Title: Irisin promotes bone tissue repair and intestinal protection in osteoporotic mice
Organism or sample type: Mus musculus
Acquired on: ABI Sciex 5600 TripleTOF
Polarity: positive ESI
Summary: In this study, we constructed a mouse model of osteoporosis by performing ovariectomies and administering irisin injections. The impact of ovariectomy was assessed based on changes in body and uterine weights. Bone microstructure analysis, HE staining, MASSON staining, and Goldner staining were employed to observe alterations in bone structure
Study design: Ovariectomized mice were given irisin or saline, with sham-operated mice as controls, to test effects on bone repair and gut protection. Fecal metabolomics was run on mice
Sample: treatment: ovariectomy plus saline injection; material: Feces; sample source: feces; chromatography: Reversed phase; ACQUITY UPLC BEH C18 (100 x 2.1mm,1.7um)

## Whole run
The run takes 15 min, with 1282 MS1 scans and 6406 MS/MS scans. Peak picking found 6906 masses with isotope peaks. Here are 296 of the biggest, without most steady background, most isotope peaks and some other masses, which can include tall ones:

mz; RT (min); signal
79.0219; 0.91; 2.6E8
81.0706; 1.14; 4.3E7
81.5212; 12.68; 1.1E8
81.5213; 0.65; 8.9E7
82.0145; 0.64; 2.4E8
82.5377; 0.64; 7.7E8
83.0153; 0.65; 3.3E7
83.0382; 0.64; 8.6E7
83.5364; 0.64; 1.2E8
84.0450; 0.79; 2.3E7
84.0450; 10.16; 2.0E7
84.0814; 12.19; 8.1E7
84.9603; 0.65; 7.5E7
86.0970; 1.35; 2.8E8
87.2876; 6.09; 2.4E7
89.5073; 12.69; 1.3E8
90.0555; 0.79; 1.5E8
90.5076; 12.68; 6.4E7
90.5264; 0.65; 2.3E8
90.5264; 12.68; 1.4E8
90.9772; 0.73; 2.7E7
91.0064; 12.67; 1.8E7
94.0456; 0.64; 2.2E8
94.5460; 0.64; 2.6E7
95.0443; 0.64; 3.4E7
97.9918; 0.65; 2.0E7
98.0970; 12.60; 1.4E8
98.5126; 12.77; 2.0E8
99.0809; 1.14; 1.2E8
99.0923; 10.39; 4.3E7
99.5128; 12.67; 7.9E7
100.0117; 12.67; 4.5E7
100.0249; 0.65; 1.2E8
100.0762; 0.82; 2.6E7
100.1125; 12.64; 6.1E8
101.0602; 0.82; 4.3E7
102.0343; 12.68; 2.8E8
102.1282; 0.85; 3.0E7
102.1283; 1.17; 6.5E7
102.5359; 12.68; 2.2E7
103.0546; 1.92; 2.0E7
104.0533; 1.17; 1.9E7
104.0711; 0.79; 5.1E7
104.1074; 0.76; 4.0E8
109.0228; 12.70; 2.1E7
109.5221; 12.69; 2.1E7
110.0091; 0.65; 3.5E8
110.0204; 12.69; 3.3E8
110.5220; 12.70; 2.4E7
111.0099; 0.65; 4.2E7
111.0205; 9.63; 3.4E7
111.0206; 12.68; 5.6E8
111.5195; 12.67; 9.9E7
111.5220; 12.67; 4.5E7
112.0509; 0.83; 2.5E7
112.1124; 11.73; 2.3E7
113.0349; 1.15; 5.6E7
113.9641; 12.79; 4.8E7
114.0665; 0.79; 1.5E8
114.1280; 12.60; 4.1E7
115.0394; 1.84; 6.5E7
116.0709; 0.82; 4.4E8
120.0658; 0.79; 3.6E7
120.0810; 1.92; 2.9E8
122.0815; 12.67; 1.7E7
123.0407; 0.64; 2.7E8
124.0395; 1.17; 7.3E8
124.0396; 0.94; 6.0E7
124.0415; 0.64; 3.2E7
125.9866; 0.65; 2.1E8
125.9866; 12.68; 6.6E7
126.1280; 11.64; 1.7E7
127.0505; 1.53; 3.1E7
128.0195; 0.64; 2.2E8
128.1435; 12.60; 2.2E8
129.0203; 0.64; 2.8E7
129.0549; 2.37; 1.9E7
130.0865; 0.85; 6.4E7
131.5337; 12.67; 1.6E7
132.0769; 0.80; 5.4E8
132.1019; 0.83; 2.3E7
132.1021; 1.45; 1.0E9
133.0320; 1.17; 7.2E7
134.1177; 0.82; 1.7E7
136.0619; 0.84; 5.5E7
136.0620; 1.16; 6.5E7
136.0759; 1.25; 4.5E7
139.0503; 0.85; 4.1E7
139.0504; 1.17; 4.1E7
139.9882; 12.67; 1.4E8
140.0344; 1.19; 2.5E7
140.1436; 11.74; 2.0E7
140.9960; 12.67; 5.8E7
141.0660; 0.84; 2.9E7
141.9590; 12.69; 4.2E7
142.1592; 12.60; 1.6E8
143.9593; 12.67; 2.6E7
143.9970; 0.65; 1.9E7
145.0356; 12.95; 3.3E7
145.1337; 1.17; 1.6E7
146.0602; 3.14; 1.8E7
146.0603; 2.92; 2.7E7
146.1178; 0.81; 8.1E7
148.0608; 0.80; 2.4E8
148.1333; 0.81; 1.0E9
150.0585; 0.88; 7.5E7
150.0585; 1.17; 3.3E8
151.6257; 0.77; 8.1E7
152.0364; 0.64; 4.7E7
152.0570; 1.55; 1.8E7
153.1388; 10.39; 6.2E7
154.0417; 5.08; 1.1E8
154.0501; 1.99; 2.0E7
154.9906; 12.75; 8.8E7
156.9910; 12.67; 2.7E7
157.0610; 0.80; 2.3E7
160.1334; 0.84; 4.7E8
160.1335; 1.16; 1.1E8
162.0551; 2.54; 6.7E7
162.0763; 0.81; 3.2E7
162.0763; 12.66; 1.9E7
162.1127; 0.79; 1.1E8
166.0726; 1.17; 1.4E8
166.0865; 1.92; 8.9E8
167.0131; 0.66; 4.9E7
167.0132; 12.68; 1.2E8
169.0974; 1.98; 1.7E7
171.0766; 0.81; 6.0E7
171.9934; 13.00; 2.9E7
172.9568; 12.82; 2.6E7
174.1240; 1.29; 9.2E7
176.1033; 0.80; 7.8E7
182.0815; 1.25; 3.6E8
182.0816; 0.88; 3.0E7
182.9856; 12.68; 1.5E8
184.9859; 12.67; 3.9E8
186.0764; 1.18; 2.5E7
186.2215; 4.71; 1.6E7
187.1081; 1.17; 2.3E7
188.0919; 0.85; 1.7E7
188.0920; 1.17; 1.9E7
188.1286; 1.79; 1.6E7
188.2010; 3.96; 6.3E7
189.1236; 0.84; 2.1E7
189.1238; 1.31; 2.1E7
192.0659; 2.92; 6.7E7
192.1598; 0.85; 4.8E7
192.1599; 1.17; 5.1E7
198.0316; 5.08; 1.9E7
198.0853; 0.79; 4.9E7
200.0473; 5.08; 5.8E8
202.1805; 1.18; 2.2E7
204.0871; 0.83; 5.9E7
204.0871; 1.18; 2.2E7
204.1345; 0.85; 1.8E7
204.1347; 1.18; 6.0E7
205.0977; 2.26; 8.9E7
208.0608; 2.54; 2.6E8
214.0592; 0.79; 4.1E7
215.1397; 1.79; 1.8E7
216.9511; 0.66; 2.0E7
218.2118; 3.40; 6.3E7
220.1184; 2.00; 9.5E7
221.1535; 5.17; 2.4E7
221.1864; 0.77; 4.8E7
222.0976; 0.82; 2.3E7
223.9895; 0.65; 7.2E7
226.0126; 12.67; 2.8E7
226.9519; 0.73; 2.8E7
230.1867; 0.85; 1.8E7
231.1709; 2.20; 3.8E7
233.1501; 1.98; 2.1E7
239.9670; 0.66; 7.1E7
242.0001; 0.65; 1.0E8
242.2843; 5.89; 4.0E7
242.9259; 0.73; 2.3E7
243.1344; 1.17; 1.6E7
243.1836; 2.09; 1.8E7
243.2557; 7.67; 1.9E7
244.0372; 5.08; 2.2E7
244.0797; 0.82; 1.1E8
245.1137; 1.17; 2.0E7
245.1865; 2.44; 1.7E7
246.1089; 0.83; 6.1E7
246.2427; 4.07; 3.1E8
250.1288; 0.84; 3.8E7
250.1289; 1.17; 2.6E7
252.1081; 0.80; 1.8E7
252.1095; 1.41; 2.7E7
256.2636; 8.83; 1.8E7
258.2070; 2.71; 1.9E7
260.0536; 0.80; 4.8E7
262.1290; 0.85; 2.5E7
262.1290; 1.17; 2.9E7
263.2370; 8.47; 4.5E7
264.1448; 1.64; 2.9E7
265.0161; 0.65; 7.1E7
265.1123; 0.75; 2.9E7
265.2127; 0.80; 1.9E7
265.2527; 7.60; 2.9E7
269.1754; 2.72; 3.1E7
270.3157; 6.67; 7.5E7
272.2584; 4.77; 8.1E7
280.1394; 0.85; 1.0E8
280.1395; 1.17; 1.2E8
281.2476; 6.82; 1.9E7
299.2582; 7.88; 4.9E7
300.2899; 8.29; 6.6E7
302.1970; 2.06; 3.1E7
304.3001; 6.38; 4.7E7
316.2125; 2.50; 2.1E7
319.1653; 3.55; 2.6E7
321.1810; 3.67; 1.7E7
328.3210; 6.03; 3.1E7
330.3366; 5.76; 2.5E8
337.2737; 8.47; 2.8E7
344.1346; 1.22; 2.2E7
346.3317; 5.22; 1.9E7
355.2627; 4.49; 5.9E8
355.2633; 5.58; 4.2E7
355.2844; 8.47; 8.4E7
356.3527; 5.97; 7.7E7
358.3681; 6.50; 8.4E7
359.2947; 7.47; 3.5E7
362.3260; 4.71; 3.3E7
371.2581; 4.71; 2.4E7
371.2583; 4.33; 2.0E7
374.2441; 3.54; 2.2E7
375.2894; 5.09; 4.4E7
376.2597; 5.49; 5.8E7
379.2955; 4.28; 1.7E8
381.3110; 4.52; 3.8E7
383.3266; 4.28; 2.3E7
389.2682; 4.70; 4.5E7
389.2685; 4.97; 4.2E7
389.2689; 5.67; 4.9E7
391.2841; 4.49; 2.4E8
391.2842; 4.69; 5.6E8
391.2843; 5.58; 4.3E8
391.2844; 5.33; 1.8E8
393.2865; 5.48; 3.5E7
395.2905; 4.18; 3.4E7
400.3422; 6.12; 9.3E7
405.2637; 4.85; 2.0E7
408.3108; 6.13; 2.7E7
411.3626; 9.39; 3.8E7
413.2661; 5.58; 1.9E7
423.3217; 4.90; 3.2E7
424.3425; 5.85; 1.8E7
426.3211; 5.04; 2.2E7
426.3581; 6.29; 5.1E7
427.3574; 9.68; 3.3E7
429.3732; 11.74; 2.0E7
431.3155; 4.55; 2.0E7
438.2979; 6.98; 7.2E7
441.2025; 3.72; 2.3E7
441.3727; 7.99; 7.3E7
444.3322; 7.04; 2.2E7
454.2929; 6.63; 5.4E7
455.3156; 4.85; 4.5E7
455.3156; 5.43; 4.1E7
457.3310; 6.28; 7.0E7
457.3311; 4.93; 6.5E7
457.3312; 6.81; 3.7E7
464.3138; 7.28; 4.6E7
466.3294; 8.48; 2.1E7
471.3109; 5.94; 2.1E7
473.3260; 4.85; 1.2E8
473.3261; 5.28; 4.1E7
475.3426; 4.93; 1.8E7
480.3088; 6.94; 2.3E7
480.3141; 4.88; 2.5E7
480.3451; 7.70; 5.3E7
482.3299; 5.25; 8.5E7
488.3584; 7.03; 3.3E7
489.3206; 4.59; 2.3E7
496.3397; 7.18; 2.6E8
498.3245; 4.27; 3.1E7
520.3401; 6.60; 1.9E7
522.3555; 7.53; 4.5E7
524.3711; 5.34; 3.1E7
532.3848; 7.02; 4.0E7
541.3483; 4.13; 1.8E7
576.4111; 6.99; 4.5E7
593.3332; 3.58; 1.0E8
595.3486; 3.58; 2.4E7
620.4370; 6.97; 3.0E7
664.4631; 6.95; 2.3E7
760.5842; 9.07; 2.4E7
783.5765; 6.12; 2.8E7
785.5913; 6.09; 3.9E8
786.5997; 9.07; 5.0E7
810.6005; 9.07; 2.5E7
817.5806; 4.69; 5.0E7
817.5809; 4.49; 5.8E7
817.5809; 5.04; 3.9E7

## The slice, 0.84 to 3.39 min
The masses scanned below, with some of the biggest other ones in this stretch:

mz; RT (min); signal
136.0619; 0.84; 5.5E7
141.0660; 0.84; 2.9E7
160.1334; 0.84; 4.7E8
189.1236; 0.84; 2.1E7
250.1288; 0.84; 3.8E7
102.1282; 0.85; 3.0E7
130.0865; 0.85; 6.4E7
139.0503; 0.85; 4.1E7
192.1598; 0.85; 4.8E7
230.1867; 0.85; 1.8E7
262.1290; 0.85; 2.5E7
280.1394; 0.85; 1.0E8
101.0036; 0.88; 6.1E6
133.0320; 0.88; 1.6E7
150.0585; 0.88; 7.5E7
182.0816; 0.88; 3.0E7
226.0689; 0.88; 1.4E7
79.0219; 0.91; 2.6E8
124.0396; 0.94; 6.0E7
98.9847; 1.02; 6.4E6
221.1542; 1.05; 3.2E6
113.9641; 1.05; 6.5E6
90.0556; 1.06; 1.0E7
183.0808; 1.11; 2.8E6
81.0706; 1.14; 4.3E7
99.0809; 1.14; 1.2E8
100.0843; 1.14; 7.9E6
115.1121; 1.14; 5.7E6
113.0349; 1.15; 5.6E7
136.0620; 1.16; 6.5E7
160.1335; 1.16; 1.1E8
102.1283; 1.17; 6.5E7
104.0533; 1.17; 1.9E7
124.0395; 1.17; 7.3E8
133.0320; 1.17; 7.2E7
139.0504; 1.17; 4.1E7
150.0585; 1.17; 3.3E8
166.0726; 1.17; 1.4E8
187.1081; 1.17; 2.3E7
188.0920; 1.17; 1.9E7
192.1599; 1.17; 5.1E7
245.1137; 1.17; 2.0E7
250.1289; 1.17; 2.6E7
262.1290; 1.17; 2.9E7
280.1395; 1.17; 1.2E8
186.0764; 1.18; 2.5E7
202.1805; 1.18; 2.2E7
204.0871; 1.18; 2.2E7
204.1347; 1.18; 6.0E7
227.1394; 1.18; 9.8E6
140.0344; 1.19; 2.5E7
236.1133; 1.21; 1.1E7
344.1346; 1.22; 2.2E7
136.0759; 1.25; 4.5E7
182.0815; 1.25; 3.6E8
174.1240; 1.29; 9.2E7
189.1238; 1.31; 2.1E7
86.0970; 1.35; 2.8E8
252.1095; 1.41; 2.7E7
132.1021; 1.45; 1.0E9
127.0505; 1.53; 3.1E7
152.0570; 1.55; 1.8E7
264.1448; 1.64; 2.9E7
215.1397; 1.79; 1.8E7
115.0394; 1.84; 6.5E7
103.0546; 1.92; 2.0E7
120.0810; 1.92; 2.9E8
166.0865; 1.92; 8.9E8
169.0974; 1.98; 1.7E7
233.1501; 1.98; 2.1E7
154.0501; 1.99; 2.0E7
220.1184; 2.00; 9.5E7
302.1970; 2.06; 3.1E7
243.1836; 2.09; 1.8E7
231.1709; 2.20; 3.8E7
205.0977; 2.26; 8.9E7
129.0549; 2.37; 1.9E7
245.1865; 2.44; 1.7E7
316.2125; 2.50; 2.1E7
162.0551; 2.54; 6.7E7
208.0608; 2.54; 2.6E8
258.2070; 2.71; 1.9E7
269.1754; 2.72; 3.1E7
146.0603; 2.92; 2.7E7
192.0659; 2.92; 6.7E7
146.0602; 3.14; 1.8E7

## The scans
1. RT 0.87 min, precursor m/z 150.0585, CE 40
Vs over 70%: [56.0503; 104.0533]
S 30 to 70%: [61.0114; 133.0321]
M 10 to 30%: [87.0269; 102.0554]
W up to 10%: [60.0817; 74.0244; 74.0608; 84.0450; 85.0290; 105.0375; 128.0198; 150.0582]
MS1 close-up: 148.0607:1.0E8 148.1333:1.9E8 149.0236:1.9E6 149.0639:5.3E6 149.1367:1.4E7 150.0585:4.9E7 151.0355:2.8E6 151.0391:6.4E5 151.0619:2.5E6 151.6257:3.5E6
[M+H]+, C5H11NO2S, CSCCC(N)C(=O)O, Methionine [level 2].
Peak assignments:
  56.0503 C3H6N+ (C2H6O2S lost)
  61.0114 C2H5S+ (C3H7NO2 lost)
  74.0244 C2H4NO2+ (C3H8S lost)
  74.0608 C3H8NO+ (C2H4OS lost)
  84.0450 C4H6NO+
  85.0290 C4H5O2+
  87.0269 C4H7S+ (CH5NO2 lost)
  102.0554 C4H8NO2+ (CH4S lost)
  104.0533 C4H10NS+ (CH2O2 lost)
  105.0375 C4H9OS+ (CH3NO lost)
  133.0321 C5H9O2S+ (NH3 lost)
  150.0582 precursor

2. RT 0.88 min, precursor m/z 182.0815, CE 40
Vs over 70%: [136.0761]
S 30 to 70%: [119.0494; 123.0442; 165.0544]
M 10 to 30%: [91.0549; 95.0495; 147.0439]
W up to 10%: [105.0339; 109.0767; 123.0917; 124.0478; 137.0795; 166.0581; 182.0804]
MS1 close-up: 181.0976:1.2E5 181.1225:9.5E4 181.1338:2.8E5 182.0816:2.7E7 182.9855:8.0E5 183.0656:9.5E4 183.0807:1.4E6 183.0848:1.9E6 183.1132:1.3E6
Putatively Tyrosine (C9H11NO3, [M+H]+): NC(Cc1ccc(O)cc1)C(=O)O.
Peak assignments:
  91.0549 C7H7+ (C2H5NO3 lost)
  95.0495 C6H7O+ (C3H5NO2 lost)
  119.0494 C8H7O+ (CH5NO2 lost)
  123.0442 C7H7O2+ (C2H5NO lost)
  136.0761 C8H10NO+ (CH2O2 lost)
  147.0439 C9H7O2+ (H2O + NH3 lost)
  165.0544 C9H9O3+ (NH3 lost)
  182.0804 precursor

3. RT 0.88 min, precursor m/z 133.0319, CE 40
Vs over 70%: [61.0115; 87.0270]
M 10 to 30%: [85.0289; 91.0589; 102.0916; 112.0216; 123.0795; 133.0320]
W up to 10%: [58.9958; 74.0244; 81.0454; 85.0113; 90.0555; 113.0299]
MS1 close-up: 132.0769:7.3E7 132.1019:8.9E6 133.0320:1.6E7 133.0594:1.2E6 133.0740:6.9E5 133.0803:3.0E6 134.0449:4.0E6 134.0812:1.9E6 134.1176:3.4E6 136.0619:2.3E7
Elutes with scan 1, and the two masses fit one molecule, C5H11NO2S, as [M+H]+ there and [M+H-NH3]+ here. The ion is then C5H9O2S+.
Peak assignments:
  58.9958 C2H3S+ (C3H6O2 lost)
  61.0115 C2H5S+ (C3H4O2 lost)
  85.0113 C4H5S+ (CH4O2 lost)
  85.0289 C4H5O2+ (CH4S lost)
  87.0270 C4H7S+ (CH2O2 lost)
  133.0320 precursor

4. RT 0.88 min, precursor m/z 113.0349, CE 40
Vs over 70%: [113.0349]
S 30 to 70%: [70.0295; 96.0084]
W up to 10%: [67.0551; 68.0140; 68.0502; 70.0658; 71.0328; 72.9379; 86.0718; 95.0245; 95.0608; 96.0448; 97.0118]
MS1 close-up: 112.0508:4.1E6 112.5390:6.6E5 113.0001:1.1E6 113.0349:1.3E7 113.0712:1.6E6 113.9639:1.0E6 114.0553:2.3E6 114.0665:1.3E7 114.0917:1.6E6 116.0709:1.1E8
Putatively Uracil (C4H4N2O2, [M+H]+): O=c1cc[nH]c(=O)[nH]1.
Peak assignments:
  68.0140 C3H2NO+ (CH3NO lost)
  70.0295 C3H4NO+ (HNCO lost)
  95.0245 C4H3N2O+ (H2O lost)
  96.0084 C4H2NO2+ (NH3 lost)
  113.0349 precursor

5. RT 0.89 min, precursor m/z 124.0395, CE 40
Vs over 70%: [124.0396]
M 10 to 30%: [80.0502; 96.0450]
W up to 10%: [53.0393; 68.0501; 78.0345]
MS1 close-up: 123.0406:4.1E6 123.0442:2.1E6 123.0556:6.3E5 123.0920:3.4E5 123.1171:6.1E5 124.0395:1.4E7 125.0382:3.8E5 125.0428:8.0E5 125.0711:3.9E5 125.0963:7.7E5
Neutral formula C6H5NO2 ([M+H]+); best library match nicotinic acid, SMILES O=C(O)c1cccnc1. Could also be Isonicotinic acid (O=C(O)c1ccncc1).
Peak assignments:
  53.0393 C4H5+ (C2HNO2 lost)
  68.0501 C4H6N+ (C2O2 lost)
  78.0345 C5H4N+ (CH2O2 lost)
  80.0502 C5H6N+ (CO2 lost)
  96.0450 C5H6NO+ (CO lost)
  124.0396 precursor

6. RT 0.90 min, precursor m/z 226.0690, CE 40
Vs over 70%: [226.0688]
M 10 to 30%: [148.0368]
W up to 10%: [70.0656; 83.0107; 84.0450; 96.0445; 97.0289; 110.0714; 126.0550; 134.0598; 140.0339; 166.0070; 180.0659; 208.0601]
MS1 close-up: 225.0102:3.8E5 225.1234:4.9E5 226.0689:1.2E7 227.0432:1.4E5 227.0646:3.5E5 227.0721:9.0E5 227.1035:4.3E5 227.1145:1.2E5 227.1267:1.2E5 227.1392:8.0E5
Ion formula C8H13NNaO5+; adduct and structure open. This ion alone may not settle the call. (p = 0.98).
Peak assignments:
  70.0656 C4H8N+
  83.0107 C2H4NaO2+
  84.0450 C4H6NO+
  96.0445 C5H6NO+
  97.0289 C5H5O2+
  126.0550 C6H8NO2+
  134.0598 C8H8NO+
  140.0339 C6H6NO3+
  148.0368 C6H7NNaO2+ (C2H6O3 lost)
  226.0688 precursor

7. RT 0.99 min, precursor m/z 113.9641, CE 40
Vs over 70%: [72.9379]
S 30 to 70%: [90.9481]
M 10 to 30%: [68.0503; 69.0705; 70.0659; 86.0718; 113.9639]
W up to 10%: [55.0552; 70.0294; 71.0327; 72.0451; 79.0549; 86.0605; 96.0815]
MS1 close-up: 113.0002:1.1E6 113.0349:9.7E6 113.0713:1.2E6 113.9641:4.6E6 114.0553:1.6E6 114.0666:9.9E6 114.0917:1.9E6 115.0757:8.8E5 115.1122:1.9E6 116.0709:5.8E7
Probably not a sample metabolite as such: iron adduct ion, FeC2H4NO+. A better scan would help confirm this. (p = 0.95) The spectrum may be mixed.

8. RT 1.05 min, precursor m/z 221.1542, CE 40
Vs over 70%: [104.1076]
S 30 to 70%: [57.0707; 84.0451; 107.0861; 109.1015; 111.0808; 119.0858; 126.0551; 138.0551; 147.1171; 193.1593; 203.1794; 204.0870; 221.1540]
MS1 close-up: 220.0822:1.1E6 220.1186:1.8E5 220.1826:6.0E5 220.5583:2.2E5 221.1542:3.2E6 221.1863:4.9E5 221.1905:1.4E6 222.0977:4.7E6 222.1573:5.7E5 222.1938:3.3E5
Best ion formula, uncertain: C14H21O2+. (p = 0.82).
Peak assignments:
  57.0707 C4H9+
  107.0861 C8H11+
  109.1015 C8H13+
  111.0808 C7H11O+
  119.0858 C9H11+
  147.1171 C11H15+ (C3H6O2 lost)
  193.1593 C13H21O+ (CO lost)
  221.1540 precursor

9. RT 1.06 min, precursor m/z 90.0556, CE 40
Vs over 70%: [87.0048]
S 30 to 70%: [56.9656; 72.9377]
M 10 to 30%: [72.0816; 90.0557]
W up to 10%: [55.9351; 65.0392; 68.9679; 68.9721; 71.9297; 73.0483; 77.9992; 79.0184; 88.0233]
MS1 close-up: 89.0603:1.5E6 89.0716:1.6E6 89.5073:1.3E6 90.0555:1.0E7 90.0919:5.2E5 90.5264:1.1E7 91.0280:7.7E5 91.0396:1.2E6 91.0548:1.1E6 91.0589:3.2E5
Ion formula C3H8NO2+; adduct and structure open. Much of the strong signal is not assigned to this ion. The spectrum may be mixed.

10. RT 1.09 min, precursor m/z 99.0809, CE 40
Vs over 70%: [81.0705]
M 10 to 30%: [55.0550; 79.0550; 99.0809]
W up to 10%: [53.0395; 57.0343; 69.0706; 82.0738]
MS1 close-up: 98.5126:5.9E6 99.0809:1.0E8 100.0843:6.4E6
Ion formula C6H11O+; adduct and structure open. (p = 1.00).
Peak assignments:
  55.0550 C4H7+ (C2H4O lost)
  57.0343 C3H5O+ (C3H6 lost)
  81.0705 C6H9+ (H2O lost)
  99.0809 precursor

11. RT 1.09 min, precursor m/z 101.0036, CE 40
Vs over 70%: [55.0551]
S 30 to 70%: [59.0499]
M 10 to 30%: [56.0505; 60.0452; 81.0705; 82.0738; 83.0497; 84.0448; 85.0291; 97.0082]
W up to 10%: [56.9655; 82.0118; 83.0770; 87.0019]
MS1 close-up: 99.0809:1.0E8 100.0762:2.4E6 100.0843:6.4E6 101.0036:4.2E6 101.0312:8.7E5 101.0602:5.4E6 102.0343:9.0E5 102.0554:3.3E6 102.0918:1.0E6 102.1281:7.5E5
Formula: undetermined. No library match. The spectrum may be mixed.

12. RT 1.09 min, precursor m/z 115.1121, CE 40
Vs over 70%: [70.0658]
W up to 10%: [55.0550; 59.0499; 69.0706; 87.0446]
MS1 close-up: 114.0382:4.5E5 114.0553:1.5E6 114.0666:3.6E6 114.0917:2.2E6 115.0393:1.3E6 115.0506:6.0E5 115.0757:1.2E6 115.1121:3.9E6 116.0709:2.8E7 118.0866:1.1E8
By mass alone: 70.0658 C4H8N+, 55.0550 C4H7+. Commonly read as 70.0658 (proline immonium), though other structures fit. Formula: undetermined. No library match. The spectrum may be mixed.

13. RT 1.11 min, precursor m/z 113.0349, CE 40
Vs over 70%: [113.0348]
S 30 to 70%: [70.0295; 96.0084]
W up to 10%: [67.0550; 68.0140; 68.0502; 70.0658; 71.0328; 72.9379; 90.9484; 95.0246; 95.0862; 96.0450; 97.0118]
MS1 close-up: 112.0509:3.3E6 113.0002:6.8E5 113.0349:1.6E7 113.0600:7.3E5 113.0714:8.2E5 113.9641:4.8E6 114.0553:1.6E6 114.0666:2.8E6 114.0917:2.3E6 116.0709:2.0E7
Putatively Uracil (C4H4N2O2, [M+H]+): O=c1cc[nH]c(=O)[nH]1.
Peak assignments:
  68.0140 C3H2NO+ (CH3NO lost)
  70.0295 C3H4NO+ (HNCO lost)
  95.0246 C4H3N2O+ (H2O lost)
  96.0084 C4H2NO2+ (NH3 lost)
  113.0348 precursor

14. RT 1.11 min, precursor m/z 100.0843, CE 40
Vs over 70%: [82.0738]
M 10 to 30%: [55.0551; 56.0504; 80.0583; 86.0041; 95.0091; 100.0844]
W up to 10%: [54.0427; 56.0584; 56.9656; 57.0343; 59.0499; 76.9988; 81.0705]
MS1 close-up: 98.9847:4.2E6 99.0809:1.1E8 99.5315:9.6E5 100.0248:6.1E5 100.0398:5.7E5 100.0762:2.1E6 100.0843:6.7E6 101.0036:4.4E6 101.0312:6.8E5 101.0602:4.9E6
Best ion formula, uncertain: C6H11O+. The selected precursor is its M+1 isotope peak.

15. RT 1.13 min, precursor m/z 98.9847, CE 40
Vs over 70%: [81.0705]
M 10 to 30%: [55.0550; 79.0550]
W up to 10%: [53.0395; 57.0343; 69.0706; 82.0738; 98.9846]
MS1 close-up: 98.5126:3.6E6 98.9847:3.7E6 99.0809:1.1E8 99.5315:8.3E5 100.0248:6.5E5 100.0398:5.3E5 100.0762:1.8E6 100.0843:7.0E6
Formula: undetermined. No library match. The spectrum may be mixed.

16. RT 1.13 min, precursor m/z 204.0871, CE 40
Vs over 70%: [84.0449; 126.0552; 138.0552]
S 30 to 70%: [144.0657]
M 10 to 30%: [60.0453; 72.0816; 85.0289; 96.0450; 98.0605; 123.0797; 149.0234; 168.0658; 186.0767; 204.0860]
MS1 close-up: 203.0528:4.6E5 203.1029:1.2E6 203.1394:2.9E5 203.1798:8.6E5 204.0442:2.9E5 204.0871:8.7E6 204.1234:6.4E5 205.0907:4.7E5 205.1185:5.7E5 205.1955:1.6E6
[M+H-H2O]+ of C8H15NO6; probably N-acetylglucosamine, CC(=O)NC1C(O)OC(CO)C(O)C1O or a near isomer. (p = 0.73). Likely class: Organooxygen compounds.
Chance of each structure for C8H15NO6 [M+H-H2O]+:
  N-acetylglucosamine, CC(=O)NC1C(O)OC(CO)C(O)C1O 0.42
  N-Acetyl-D-Mannosamine, CC(=O)NC(C=O)C(O)C(O)C(O)CO 0.05
  CC(=O)NC1C(O)C(O)OC(CO)C1O 0.04
  other 0.49
Peak assignments:
  60.0453 C2H6NO+
  72.0816 C4H10N+
  84.0449 C4H6NO+
  85.0289 C4H5O2+
  96.0450 C5H6NO+
  98.0605 C5H8NO+
  126.0552 C6H8NO2+ (C2H6O3 lost)
  138.0552 C7H8NO2+
  144.0657 C6H10NO3+ (C2H4O2 lost)
  168.0658 C8H10NO3+ (2 H2O lost)
  186.0767 C8H12NO4+ (H2O lost)
  204.0860 precursor

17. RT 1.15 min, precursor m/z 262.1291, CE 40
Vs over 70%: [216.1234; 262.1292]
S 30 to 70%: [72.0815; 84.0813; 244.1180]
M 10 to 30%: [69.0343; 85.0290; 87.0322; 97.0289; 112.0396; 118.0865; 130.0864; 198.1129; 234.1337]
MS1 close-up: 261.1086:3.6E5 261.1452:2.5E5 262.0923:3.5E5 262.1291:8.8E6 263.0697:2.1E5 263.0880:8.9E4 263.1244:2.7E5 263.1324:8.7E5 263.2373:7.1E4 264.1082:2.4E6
Ion formula C11H20NO6+; adduct and structure open. (p = 1.00). Likely class: Carboxylic acids and derivatives.
Peak assignments:
  69.0343 C4H5O+
  72.0815 C4H10N+
  84.0813 C5H10N+
  85.0290 C4H5O2+
  97.0289 C5H5O2+
  112.0396 C5H6NO2+
  118.0865 C5H12NO2+
  130.0864 C6H12NO2+
  198.1129 C10H16NO3+ (CH2O2 + H2O lost)
  216.1234 C10H18NO4+ (CH2O2 lost)
  234.1337 C10H20NO5+ (CO lost)
  244.1180 C11H18NO5+ (H2O lost)
  262.1292 precursor

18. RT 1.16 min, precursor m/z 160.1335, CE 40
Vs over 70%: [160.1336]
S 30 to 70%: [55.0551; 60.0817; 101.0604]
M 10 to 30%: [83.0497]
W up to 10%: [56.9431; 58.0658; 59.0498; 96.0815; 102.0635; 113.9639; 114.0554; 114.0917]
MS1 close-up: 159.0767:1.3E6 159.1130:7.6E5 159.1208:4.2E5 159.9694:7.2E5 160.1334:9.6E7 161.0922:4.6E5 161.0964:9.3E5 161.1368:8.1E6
Ion formula C8H18NO2+; adduct and structure open. (p = 1.00).
Peak assignments:
  55.0551 C4H7+
  59.0498 C3H7O+
  60.0817 C3H10N+
  83.0497 C5H7O+
  101.0604 C5H9O2+ (C3H9N lost)
  160.1336 precursor

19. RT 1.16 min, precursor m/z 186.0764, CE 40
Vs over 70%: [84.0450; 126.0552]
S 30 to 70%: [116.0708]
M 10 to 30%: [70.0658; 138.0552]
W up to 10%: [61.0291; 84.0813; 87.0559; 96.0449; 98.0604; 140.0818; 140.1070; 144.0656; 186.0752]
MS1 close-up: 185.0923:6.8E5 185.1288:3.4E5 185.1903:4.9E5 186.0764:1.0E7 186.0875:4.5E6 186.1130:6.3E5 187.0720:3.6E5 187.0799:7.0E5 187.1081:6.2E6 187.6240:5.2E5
Appears at about the same time as scan 16, and the two masses fit one molecule, C8H15NO6, as [M+H-H2O]+ there and [M+H-2H2O]+ here. That would make the ion C8H12NO4+.
Peak assignments:
  61.0291 C2H5O2+
  70.0658 C4H8N+
  84.0450 C4H6NO+
  84.0813 C5H10N+
  96.0449 C5H6NO+ (C3H6O3 lost)
  98.0604 C5H8NO+ (C3H4O3 lost)
  116.0708 C5H10NO2+ (C3H2O2 lost)
  126.0552 C6H8NO2+ (C2H4O2 lost)
  138.0552 C7H8NO2+ (CH4O2 lost)
  144.0656 C6H10NO3+ (C2H2O lost)
  186.0752 precursor

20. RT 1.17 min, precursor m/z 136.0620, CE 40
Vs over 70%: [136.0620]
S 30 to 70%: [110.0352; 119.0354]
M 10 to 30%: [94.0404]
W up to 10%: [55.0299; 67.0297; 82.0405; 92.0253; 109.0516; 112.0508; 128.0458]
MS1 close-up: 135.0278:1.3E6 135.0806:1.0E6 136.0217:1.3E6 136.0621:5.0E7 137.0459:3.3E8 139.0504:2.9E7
Ion formula C5H6N5+; adduct and structure open. (p = 1.00).
Peak assignments:
  55.0299 C2H3N2+ (C3H3N3 lost)
  67.0297 C3H3N2+ (C2H3N3 lost)
  82.0405 C3H4N3+ (C2H2N2 lost)
  94.0404 C4H4N3+ (CH2N2 lost)
  119.0354 C5H3N4+ (NH3 lost)
  136.0620 precursor

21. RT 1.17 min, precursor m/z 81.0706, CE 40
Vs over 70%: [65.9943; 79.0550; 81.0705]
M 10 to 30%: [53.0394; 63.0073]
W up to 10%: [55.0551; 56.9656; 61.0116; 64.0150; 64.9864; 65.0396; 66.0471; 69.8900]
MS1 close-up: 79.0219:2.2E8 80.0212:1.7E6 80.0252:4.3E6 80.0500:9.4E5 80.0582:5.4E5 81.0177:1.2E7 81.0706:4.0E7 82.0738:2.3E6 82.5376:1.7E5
Comes out with scan 10, whose fragments include this mass, so it may be a piece broken off in the ion source. From this scan alone: Precursor loses C2H4 to 53.0394. By mass alone: 79.0550 C6H7+, 53.0394 C4H5+. Formula: undetermined. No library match.

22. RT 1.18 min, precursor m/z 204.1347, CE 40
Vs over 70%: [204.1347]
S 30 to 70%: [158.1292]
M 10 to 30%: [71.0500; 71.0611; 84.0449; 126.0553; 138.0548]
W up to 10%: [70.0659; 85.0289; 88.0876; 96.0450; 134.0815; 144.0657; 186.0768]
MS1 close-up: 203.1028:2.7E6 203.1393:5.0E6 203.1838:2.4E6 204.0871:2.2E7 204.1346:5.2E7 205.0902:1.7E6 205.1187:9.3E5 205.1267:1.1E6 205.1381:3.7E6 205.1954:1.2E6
Likely formula C8H17N3O3 ([M+H]+, ion C8H18N3O3+). (p = 0.86).
Chance of each structure for C8H17N3O3 [M+H]+:
  CN=C(NC)NCCCC(O)C(=O)O (in silico) 0.15
  other 0.85
Peak assignments:
  70.0659 C4H8N+
  71.0500 C4H7O+
  71.0611 C3H7N2+
  84.0449 C4H6NO+
  85.0289 C4H5O2+
  88.0876 C3H10N3+
  96.0450 C5H6NO+
  126.0553 C6H8NO2+
  134.0815 C5H12NO3+ (C3H6N2 lost)
  144.0657 C6H10NO3+ (C2H8N2 lost)
  158.1292 C7H16N3O+ (CH2O2 lost)
  204.1347 precursor

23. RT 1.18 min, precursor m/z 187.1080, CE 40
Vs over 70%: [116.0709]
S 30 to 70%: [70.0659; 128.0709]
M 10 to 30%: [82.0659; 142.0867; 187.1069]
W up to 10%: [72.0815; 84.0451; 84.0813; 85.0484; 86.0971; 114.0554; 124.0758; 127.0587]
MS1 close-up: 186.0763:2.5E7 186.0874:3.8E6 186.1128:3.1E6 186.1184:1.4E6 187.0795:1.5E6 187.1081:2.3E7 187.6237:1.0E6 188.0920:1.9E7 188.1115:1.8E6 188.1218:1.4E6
Likely formula C8H14N2O3 ([M+H]+, ion C8H15N2O3+). (p = 0.95). Likely class: Carboxylic acids and derivatives.
Chance of each structure for C8H14N2O3 [M+H]+:
  Alanyl-proline, CC(N)C(=O)N1CCCC1C(=O)O 0.47
  1-[2-(methylamino)acetyl]pyrrolidine-2-carboxylic acid, CNCC(=O)N1CCCC1C(=O)O 0.04
  other 0.49
Peak assignments:
  70.0659 C4H8N+
  72.0815 C4H10N+
  82.0659 C5H8N+
  84.0451 C4H6NO+
  84.0813 C5H10N+
  116.0709 C5H10NO2+ (C3H5NO lost)
  124.0758 C7H10NO+ (CH5NO2 lost)
  128.0709 C6H10NO2+ (C2H5NO lost)
  142.0867 C7H12NO2+ (CH3NO lost)
  187.1069 precursor

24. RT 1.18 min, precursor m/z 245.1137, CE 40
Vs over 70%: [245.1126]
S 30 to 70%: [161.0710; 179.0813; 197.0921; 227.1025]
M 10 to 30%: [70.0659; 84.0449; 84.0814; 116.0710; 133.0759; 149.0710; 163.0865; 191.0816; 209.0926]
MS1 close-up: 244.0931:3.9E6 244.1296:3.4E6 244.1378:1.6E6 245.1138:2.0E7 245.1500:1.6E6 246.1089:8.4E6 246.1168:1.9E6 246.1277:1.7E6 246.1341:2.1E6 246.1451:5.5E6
Precursor loses 2 H2O to 209.0926, 3 H2O to 191.0816, C5H7NO3 to 116.0710. By mass alone: 116.0710 C5H10NO2+, 84.0814 C5H10N+, 84.0449 C4H6NO+, 70.0659 C4H8N+. Commonly read as 84.0814 (lysine or pipecolate immonium), 84.0449 (glutamate or glutamine fragment), 70.0659 (proline immonium), though other structures fit. Formula: undetermined. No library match.

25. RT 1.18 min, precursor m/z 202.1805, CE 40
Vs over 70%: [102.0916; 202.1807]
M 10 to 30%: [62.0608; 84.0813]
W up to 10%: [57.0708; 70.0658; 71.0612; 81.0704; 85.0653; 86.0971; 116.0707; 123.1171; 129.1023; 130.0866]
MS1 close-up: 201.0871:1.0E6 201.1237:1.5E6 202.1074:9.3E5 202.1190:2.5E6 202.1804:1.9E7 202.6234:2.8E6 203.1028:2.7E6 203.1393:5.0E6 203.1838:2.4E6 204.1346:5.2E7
Formula C11H23NO2, ion [M+H]+. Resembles 4-Hydroxy-1-(2-hydroxyethyl)-2,2,6,6-tetramethylpiperidine (CC1(C)CC(O)CC(C)(C)N1CCO) but not peak for peak; possibly an isomer.
Peak assignments:
  57.0708 C4H9+
  62.0608 C2H8NO+
  81.0704 C6H9+
  84.0813 C5H10N+
  85.0653 C5H9O+
  102.0916 C5H12NO+
  123.1171 C9H15+
  202.1807 precursor

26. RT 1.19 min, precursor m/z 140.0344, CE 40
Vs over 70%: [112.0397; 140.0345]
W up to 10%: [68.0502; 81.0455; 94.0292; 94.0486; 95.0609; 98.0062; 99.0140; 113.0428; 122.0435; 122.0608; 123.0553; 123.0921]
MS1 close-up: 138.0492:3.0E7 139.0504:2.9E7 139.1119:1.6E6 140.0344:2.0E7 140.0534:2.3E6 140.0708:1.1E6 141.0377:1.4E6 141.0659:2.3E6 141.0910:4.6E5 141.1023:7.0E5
Likely formula C6H5NO3 ([M+H]+, ion C6H6NO3+). (p = 0.95).
Peak assignments:
  112.0397 C5H6NO2+ (CO lost)
  140.0345 precursor

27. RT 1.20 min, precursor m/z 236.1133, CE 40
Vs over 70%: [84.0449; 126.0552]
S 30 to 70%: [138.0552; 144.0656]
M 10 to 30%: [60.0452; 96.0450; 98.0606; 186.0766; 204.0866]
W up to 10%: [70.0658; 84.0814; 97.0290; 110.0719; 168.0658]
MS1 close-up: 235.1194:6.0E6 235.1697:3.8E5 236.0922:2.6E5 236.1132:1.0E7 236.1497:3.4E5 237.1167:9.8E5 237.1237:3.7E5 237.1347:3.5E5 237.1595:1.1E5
[M+H]+ of C9H17NO6; probably Methyl 2-acetamido-2-deoxy-glucopyranoside, COC1OC(CO)C(O)C(O)C1NC(C)=O or a near isomer. (p = 0.83). Likely class: Organooxygen compounds.
Chance of each structure for C9H17NO6 [M+H]+:
  Methyl 2-acetamido-2-deoxy-glucopyranoside, COC1OC(CO)C(O)C(O)C1NC(C)=O 0.29
  COC1OC(CO)C(O)C(NC(C)=O)C1O 0.04
  COC1OC(C(O)CO)C(O)C1NC(C)=O 0.03
  other 0.64
Peak assignments:
  60.0452 C2H6NO+
  70.0658 C4H8N+
  84.0449 C4H6NO+
  84.0814 C5H10N+
  96.0450 C5H6NO+
  97.0290 C5H5O2+
  98.0606 C5H8NO+
  126.0552 C6H8NO2+
  138.0552 C7H8NO2+
  144.0656 C6H10NO3+ (C3H8O3 lost)
  168.0658 C8H10NO3+
  186.0766 C8H12NO4+
  204.0866 C8H14NO5+ (CH4O lost)

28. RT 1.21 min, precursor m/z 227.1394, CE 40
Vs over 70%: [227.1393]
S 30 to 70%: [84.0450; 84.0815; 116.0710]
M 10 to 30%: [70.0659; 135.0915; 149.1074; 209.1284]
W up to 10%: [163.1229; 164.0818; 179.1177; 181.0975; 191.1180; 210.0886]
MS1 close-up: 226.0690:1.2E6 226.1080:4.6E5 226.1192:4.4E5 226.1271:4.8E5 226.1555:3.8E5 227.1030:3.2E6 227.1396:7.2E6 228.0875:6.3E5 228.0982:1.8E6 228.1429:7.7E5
Likely formula C11H18N2O3 ([M+H]+, ion C11H19N2O3+). (p = 0.76).
Peak assignments:
  70.0659 C4H8N+
  84.0450 C4H6NO+
  84.0815 C5H10N+
  116.0710 C5H10NO2+
  135.0915 C8H11N2+ (C3H8O3 lost)
  149.1074 C9H13N2+ (C2H6O3 lost)
  163.1229 C10H15N2+ (CH2O2 + H2O lost)
  179.1177 C10H15N2O+ (CH4O2 lost)
  181.0975 C9H13N2O2+ (C2H6O lost)
  191.1180 C11H15N2O+ (2 H2O lost)
  209.1284 C11H17N2O2+ (H2O lost)
  227.1393 precursor

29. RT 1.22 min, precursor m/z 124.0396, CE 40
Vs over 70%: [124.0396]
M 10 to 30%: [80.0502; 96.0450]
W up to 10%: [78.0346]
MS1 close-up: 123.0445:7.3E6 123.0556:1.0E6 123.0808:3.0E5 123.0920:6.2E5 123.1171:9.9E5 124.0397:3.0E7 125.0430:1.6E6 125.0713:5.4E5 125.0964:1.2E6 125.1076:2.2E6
[M+H]+ of C6H5NO2; a weak lead is nicotinic acid, O=C(O)c1cccnc1 or something close to it. (p = 0.68).
Chance of each structure for C6H5NO2 [M+H]+:
  nicotinic acid, O=C(O)c1cccnc1 0.43
  other 0.57
Peak assignments:
  78.0346 C5H4N+ (CH2O2 lost)
  80.0502 C5H6N+ (CO2 lost)
  96.0450 C5H6NO+ (CO lost)
  124.0396 precursor

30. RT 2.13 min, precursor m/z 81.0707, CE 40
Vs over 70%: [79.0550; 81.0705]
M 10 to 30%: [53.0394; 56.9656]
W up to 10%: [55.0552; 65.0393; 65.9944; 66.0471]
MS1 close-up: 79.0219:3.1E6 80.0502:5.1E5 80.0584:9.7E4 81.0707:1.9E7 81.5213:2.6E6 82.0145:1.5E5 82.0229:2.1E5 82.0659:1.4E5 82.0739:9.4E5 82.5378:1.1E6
This mass peaks at the same time as that of scan 10, whose fragments include this mass, so it may be a piece broken off in the ion source. From this scan alone: Precursor loses C2H4 to 53.0394. By mass alone: 79.0550 C6H7+, 65.0393 C5H5+, 53.0394 C4H5+. Formula: undetermined. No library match.

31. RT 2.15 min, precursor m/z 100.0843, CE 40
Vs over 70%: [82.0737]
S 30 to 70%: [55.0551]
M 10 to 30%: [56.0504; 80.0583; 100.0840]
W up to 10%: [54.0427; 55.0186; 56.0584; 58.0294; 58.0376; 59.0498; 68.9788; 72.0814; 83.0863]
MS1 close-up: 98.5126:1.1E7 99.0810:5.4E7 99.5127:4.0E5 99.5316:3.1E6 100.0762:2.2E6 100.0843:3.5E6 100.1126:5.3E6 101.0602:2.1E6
Best ion formula, uncertain: C6H11O+. The selected precursor is its M+1 isotope peak. The spectrum may be mixed.

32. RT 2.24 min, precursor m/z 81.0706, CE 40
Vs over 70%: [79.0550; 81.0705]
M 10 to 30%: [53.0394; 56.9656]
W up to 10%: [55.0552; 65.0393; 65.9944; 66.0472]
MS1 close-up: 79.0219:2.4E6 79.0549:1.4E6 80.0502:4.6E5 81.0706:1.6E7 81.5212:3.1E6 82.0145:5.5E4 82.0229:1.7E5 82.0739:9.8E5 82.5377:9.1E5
This mass peaks at the same time as that of scan 10, which has this ion among its fragments, so it may be a piece formed before the scan. From this scan alone: Precursor loses C2H4 to 53.0394. By mass alone: 79.0550 C6H7+, 65.0393 C5H5+, 53.0394 C4H5+. Formula: undetermined. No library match.

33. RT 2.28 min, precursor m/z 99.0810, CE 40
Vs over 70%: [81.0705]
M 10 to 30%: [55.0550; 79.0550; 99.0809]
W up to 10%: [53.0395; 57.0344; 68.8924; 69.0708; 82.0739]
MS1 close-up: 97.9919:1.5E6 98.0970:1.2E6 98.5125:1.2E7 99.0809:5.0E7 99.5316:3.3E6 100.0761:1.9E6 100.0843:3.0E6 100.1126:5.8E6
Likely formula C6H10O ([M+H]+, ion C6H11O+). (p = 0.79).
Chance of each structure for C6H10O [M+H]+:
  Cyclohexanone, O=C1CCCCC1 0.18
  3-methylcyclopentanone, CC1CCC(=O)C1 0.08
  4-hexen-3-one, CC=CC(=O)CC 0.07
  other 0.67
Peak assignments:
  55.0550 C4H7+ (C2H4O lost)
  57.0344 C3H5O+ (C3H6 lost)
  81.0705 C6H9+ (H2O lost)
  99.0809 precursor

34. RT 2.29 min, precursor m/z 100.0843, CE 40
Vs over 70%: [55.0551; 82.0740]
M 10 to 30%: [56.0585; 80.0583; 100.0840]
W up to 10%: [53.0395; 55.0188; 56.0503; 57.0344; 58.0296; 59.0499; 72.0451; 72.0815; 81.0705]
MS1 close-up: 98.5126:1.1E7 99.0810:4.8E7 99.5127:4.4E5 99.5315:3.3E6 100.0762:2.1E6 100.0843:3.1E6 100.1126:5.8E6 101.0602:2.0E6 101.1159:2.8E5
Ion formula C6H11O+; adduct and structure open. The selected precursor is its M+1 isotope peak. The spectrum may be mixed.

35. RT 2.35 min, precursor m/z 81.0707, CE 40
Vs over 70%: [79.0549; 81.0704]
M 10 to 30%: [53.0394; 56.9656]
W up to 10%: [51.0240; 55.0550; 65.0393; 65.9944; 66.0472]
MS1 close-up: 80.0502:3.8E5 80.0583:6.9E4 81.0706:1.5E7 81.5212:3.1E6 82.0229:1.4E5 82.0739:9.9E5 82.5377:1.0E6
Elutes with scan 33, and together they fit one molecule, C6H10O, as [M+H]+ there and [M+H-H2O]+ here. Going by this scan only: Precursor loses C2H4 to 53.0394. By mass alone: 79.0549 C6H7+, 53.0394 C4H5+. Formula: undetermined. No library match.

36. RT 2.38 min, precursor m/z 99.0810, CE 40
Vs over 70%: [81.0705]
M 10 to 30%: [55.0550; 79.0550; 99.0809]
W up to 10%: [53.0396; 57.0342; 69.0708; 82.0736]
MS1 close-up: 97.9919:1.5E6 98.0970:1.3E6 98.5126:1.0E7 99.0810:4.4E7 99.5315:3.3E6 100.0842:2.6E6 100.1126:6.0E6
Likely formula C6H10O ([M+H]+, ion C6H11O+). (p = 0.79).
Chance of each structure for C6H10O [M+H]+:
  Cyclohexanone, O=C1CCCCC1 0.18
  3-methylcyclopentanone, CC1CCC(=O)C1 0.08
  4-hexen-3-one, CC=CC(=O)CC 0.07
  other 0.67
Peak assignments:
  55.0550 C4H7+ (C2H4O lost)
  57.0342 C3H5O+ (C3H6 lost)
  81.0705 C6H9+ (H2O lost)
  99.0809 precursor

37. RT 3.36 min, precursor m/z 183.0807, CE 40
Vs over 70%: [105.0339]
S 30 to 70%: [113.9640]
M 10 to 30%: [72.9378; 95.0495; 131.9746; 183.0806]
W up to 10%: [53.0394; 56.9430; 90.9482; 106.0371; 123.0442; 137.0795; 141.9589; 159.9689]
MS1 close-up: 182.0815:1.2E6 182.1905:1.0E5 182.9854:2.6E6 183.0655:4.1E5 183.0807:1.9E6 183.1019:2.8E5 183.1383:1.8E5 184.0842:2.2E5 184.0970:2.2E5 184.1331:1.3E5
C13H10O, seen as [M+H]+; assigned to Benzophenone, O=C(c1ccccc1)c1ccccc1. (p = 0.93). Likely class: Benzene and substituted derivatives.
Chance of each structure for C13H10O [M+H]+:
  Benzophenone, O=C(c1ccccc1)c1ccccc1 0.93
  other 0.07
Peak assignments:
  95.0495 C6H7O+ (C7H4 lost)
  105.0339 C7H5O+ benzoyl
  183.0806 precursor

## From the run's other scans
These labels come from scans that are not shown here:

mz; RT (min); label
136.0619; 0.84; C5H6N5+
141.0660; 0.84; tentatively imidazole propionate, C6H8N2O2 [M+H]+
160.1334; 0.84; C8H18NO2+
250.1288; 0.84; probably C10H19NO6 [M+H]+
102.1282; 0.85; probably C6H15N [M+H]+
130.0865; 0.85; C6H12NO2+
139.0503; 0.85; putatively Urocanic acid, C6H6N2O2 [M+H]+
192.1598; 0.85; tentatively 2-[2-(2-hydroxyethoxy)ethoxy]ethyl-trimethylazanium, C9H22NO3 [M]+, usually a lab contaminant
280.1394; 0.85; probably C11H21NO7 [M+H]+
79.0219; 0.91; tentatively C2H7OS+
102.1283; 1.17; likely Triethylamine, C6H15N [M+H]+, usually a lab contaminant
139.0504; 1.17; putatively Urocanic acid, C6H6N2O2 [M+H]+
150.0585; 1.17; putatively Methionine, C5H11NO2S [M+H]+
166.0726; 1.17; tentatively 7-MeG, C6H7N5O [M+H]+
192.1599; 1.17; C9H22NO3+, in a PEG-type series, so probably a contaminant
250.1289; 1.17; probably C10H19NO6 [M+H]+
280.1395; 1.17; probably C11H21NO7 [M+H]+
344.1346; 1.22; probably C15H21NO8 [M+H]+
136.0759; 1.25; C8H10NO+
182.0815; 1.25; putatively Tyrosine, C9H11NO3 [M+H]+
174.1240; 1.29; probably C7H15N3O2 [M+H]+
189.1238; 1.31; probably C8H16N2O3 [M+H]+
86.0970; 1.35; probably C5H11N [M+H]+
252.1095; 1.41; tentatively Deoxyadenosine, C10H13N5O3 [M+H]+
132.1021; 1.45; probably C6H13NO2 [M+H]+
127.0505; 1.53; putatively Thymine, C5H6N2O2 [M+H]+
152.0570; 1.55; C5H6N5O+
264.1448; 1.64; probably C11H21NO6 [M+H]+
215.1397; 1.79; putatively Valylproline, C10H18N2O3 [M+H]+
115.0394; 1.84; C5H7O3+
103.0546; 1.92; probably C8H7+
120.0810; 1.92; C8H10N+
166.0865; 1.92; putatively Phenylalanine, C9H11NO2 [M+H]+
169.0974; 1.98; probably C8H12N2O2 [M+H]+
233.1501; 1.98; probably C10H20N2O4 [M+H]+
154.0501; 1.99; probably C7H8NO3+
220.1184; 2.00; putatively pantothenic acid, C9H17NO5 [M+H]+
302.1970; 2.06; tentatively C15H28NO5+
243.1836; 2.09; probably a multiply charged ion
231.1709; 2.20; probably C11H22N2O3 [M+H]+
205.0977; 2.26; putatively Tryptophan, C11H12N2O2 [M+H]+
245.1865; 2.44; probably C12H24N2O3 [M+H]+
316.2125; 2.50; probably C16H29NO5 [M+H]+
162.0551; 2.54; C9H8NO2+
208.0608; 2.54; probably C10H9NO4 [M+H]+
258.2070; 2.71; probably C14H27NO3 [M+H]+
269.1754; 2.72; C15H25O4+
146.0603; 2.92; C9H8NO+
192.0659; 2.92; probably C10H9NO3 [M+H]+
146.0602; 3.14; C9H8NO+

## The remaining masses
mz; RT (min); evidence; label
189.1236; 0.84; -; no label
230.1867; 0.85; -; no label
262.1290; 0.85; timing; probably [M+H-H2O]+ of the molecule that gives 280.1394 (C11H21NO7)
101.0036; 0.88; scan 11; no label
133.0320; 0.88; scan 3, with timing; probably [M+H-NH3]+ of the molecule that gives 150.0585 (putatively Methionine)
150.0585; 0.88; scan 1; putatively Methionine, C5H11NO2S [M+H]+
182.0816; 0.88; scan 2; putatively Tyrosine, C9H11NO3 [M+H]+
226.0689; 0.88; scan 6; probably C8H13NNaO5+
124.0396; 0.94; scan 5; putatively nicotinic acid or an isomer, C6H5NO2 [M+H]+
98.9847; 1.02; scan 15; no label
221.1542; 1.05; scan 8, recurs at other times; tentatively C14H21O2+ (perhaps background, or a peak's tail)
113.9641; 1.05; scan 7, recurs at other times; probably an iron adduct ion (perhaps background, or a peak's tail)
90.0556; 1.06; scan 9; probably C3H8NO2+ (the spectrum may be mixed)
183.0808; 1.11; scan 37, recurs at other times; Benzophenone, C13H10O [M+H]+, usually a lab contaminant (perhaps background, or a peak's tail)
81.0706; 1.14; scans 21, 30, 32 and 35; no label
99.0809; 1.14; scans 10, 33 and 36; probably C6H10O [M+H]+
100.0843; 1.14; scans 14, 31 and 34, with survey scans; probably an isotope peak of 99.0809
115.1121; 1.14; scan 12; no label
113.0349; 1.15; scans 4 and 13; putatively Uracil, C4H4N2O2 [M+H]+
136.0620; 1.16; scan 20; C5H6N5+
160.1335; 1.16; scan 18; C8H18NO2+
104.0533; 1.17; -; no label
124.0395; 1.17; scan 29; tentatively nicotinic acid or an isomer, C6H5NO2 [M+H]+
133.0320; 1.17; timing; probably [M+H-NH3]+ of the molecule that gives 150.0585 (putatively Methionine)
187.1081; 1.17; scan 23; probably C8H14N2O3 [M+H]+
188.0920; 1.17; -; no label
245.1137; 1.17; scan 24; no label
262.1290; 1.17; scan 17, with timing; probably [M+H-H2O]+ of the molecule that gives 280.1395 (C11H21NO7)
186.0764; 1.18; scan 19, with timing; probably [M+H-2H2O]+ of the molecule that gives 204.0871 (likely N-acetylglucosamine or an isomer)
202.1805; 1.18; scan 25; tentatively 4-Hydroxy-1-(2-hydroxyethyl)-2,2,6,6-tetramethylpiperidine or an isomer, C11H23NO2 [M+H]+, usually a lab contaminant
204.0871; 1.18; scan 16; likely N-acetylglucosamine or an isomer, C8H15NO6 [M+H-H2O]+
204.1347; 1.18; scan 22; probably C8H17N3O3 [M+H]+
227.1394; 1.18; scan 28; probably C11H18N2O3 [M+H]+
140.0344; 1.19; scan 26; probably C6H5NO3 [M+H]+
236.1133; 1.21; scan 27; likely Methyl 2-acetamido-2-deoxy-glucopyranoside or an isomer, C9H17NO6 [M+H]+
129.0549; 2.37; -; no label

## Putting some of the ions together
- At 0.85 min, 2 masses probably come from one molecule, C11H21NO7: 280.1394 [M+H]+ and 262.1290 [M+H-H2O]+.
- At 0.88 min, 2 masses probably come from one molecule, putatively Methionine (C5H11NO2S): 150.0585 [M+H]+ and 133.0320 [M+H-NH3]+.
- At 1.17 min, 2 masses probably come from one molecule, putatively Methionine (C5H11NO2S): 150.0585 [M+H]+ and 133.0320 [M+H-NH3]+.
- At 1.17 min, 2 masses probably come from one molecule, C11H21NO7: 280.1395 [M+H]+ and 262.1290 [M+H-H2O]+.
- At 1.18 min, 2 masses probably come from one molecule, likely N-acetylglucosamine or an isomer (C8H15NO6): 204.0871 [M+H-H2O]+ and 186.0764 [M+H-2H2O]+.